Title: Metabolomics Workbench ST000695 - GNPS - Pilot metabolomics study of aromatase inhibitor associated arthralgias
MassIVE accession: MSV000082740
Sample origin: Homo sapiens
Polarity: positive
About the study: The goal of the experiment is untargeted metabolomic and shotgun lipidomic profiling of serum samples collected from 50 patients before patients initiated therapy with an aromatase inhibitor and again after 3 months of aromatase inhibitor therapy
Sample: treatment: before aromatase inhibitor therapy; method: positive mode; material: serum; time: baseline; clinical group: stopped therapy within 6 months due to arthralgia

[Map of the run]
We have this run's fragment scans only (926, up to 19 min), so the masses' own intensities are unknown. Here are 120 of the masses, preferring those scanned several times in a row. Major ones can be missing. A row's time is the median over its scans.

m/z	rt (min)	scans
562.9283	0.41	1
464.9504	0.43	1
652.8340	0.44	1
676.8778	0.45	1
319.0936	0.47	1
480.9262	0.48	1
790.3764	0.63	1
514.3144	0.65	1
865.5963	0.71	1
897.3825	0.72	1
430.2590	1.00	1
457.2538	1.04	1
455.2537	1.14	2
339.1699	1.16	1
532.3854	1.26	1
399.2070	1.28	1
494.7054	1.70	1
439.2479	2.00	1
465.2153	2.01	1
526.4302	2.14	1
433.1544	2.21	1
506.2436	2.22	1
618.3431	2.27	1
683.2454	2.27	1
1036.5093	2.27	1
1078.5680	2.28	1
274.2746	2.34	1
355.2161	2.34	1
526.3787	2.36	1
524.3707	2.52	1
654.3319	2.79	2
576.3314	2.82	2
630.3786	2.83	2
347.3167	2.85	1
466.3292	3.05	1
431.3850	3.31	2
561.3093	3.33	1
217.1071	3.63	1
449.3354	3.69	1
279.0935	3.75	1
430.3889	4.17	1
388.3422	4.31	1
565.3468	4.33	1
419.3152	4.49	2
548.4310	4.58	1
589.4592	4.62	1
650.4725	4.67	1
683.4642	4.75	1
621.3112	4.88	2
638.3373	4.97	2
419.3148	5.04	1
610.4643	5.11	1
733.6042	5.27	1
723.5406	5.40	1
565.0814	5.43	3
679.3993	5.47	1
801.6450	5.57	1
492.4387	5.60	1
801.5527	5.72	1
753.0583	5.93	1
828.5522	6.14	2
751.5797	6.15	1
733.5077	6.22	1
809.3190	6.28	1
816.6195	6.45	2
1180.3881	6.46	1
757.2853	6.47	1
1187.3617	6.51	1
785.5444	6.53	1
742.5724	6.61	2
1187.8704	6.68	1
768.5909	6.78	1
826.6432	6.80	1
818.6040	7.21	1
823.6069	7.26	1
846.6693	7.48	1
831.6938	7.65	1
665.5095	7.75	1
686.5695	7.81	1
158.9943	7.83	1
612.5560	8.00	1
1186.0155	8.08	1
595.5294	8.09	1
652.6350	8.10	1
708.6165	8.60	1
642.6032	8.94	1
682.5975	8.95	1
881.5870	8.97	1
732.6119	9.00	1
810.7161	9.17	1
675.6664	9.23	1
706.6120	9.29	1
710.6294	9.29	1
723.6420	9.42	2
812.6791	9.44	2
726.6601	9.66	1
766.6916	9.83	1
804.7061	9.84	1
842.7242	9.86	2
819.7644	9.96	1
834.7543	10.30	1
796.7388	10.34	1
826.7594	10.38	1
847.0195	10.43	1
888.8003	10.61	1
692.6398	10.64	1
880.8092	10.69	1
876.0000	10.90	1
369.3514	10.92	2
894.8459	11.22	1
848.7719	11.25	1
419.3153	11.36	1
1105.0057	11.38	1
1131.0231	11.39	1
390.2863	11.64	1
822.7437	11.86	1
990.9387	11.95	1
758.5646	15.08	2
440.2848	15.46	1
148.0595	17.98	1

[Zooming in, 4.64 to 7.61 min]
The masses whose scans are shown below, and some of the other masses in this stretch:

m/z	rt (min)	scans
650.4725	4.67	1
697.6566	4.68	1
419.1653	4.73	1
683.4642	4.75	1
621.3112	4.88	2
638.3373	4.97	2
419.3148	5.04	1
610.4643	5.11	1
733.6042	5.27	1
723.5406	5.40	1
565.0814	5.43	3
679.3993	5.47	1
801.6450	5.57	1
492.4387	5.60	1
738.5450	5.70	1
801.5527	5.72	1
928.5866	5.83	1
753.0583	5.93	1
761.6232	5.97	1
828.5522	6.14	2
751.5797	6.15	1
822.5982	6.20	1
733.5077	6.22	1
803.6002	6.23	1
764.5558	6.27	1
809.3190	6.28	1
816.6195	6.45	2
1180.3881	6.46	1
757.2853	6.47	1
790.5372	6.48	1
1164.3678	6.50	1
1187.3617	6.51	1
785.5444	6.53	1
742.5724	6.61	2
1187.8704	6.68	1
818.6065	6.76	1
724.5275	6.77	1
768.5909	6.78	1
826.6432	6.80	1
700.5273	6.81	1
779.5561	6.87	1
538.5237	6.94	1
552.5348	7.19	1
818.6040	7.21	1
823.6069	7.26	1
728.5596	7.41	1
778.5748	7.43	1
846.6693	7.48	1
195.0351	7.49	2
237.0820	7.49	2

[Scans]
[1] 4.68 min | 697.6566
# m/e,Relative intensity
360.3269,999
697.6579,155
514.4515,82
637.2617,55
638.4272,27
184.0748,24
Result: Best ion formula, uncertain: C44H86N2NaO2+.

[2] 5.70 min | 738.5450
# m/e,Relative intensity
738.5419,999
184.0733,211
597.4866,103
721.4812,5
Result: C42H77NO7P+; most likely C42H76NO7P as [M+H]+. No structure assigned. Likely class: Glycerophospholipids.
Fragment ions: 184.0733 C5H15NO4P+; 738.5419 C42H77NO7P+ precursor

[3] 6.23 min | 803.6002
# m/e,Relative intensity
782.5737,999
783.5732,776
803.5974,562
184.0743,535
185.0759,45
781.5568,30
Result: Best ion formula, uncertain: C44H85NO9P+. The selected precursor is its M+1 isotope peak.

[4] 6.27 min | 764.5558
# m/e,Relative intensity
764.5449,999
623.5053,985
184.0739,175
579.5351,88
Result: C44H79NO7P+; most likely C44H78NO7P as [M+H]+. No structure assigned. Likely class: Glycerophospholipids. This scan alone may not settle the call.
Fragment ions: 184.0739 C5H15NO4P+; 579.5351 C37H71O4+

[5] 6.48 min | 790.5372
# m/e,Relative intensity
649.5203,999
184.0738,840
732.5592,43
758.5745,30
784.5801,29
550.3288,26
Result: Best ion formula, uncertain: C45H77NO8P+. Likely class: Glycerophospholipids.
Fragment ions: 184.0738 C5H15NO4P+; 649.5203 C43H69O4+

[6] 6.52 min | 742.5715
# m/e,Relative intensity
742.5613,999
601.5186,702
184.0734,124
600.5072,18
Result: Probably PC O-34:3, C42H80NO7P, as [M+H]+. This scan alone may not settle the call.
Fragment ions: 184.0734 C5H15NO4P+; 601.5186 C39H69O4+

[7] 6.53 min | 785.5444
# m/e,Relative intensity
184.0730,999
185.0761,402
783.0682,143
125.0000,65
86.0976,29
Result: Best ion formula, uncertain: C42H78N2O9P+.
Fragment ions: 125.0000 C2H6O4P+; 184.0730 C5H15NO4P+

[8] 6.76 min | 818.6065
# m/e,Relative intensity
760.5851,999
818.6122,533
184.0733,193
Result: The ion is C48H85NO7P+. This scan alone may not settle the call. Much of the strong signal is not assigned to this ion.

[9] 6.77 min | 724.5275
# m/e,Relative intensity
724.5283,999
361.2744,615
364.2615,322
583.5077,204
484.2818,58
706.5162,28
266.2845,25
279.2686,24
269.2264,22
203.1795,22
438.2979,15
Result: A weak lead: PE O-36:5, C41H74NO7P, [M+H]+.
Fragment ions: 266.2845 C18H36N+; 361.2744 C23H37O3+; 364.2615 C18H39NO4P+; 484.2818 C25H43NO6P+; 583.5077 C39H67O3+; 706.5162 C41H73NO6P+; 724.5283 C41H75NO7P+ precursor

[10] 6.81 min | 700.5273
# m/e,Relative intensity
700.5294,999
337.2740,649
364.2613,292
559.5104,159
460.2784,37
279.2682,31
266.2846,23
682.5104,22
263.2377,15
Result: A weak lead: PE O-34:3, C39H74NO7P, [M+H]+.
Fragment ions: 279.2682 C19H35O+; 337.2740 C21H37O3+; 364.2613 C18H39NO4P+; 559.5104 C37H67O3+; 700.5294 C39H75NO7P+ precursor

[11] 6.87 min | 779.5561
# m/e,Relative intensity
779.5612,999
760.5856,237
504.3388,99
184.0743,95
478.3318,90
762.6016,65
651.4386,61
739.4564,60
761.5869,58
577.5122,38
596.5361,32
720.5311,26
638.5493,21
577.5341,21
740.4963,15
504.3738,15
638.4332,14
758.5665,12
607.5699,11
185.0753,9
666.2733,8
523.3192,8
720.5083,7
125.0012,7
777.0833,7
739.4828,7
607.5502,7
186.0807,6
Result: Best ion formula, uncertain: C40H80N2O10P+. Another ion of the same compound would help confirm this.

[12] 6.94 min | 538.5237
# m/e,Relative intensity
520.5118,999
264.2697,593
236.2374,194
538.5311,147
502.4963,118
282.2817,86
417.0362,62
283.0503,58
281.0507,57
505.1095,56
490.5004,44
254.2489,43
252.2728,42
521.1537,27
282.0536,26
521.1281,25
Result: A weak lead: Cer 34:1;O2, C34H67NO3, [M+H]+.
Fragment ions: 236.2374 C16H30N+; 254.2489 C16H32NO+; 264.2697 C18H34N+; 282.2817 C18H36NO+; 490.5004 C33H64NO+; 502.4963 C34H64NO+; 520.5118 C34H66NO2+

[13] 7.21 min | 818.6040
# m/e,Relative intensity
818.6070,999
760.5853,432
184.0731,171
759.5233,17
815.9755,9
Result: Best ion formula, uncertain: C48H85NO7P+.

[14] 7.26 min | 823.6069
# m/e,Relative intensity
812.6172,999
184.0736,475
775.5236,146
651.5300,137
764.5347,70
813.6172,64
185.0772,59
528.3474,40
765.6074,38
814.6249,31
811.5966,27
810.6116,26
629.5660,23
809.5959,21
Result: Best ion formula, uncertain: C45H89KN2O6P+. Another ion of the same compound would help confirm this.

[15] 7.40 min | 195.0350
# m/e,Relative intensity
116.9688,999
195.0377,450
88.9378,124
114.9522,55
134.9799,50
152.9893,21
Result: Likely inorganic or metal-containing ion.

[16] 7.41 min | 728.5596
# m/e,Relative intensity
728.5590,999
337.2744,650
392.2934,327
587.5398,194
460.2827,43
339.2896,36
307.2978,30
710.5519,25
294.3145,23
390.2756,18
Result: A weak lead: PE O-36:3, C41H78NO7P, [M+H]+.
Fragment ions: 337.2744 C21H37O3+; 339.2896 C21H39O3+; 460.2827 C23H43NO6P+; 587.5398 C39H71O3+; 728.5590 C41H79NO7P+ precursor

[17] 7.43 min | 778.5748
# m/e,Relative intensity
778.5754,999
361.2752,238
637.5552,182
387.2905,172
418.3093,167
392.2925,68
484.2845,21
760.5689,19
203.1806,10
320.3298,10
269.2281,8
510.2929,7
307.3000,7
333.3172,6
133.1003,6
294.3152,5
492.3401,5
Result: A weak lead: PE O-40:6, C45H80NO7P, [M+H]+.
Fragment ions: 203.1806 C15H23+; 320.3298 C22H42N+; 361.2752 C23H37O3+; 387.2905 C25H39O3+; 392.2925 C20H43NO4P+; 484.2845 C25H43NO6P+; 760.5689 C45H79NO6P+; 778.5754 C45H81NO7P+ precursor

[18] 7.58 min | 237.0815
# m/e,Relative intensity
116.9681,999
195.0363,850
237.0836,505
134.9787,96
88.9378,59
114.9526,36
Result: Likely inorganic or metal-containing ion.

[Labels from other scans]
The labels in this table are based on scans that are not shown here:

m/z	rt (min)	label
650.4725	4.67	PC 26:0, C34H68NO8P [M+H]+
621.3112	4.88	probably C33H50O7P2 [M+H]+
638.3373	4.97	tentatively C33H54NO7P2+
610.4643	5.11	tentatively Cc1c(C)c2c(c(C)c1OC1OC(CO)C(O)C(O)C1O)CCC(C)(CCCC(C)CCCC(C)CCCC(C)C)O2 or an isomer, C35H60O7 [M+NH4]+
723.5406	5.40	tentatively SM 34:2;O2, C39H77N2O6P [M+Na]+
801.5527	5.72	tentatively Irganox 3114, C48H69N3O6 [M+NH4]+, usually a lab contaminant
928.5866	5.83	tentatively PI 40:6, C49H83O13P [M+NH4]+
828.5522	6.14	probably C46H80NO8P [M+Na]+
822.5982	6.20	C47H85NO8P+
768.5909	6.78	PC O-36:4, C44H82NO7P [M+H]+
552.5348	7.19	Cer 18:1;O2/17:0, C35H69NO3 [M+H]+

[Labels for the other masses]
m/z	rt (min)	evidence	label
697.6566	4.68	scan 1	tentatively C44H86N2NaO2+
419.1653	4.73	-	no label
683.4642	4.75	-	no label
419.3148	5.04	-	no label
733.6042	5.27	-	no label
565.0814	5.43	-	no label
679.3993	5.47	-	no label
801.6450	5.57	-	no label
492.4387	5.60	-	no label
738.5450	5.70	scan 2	probably C42H76NO7P [M+H]+
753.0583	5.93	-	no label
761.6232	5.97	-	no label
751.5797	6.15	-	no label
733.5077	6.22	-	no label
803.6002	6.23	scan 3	perhaps an isotope peak of C44H85NO9P+
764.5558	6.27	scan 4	probably C44H78NO7P [M+H]+
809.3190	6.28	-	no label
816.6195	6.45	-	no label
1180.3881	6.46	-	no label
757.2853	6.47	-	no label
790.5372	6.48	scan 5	tentatively C45H77NO8P+
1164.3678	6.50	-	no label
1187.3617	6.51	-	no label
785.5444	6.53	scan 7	tentatively C42H78N2O9P+
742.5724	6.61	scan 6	likely PC O-34:3, C42H80NO7P [M+H]+
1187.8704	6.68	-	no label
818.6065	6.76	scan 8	probably C48H85NO7P+ (the spectrum may be mixed)
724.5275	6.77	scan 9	tentatively PE O-36:5, C41H74NO7P [M+H]+
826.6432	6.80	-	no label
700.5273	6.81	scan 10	tentatively PE O-34:3, C39H74NO7P [M+H]+
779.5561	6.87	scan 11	tentatively C40H80N2O10P+
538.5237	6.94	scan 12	tentatively Cer 34:1;O2, C34H67NO3 [M+H]+
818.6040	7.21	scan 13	tentatively C48H85NO7P+
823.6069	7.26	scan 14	tentatively C45H89KN2O6P+
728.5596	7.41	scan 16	tentatively PE O-36:3, C41H78NO7P [M+H]+
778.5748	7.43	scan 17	tentatively PE O-40:6, C45H80NO7P [M+H]+
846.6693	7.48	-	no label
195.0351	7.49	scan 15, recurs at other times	probably an inorganic or metal-containing ion (perhaps background, or a peak's tail)
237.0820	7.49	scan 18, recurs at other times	probably an inorganic or metal-containing ion (perhaps background, or a peak's tail)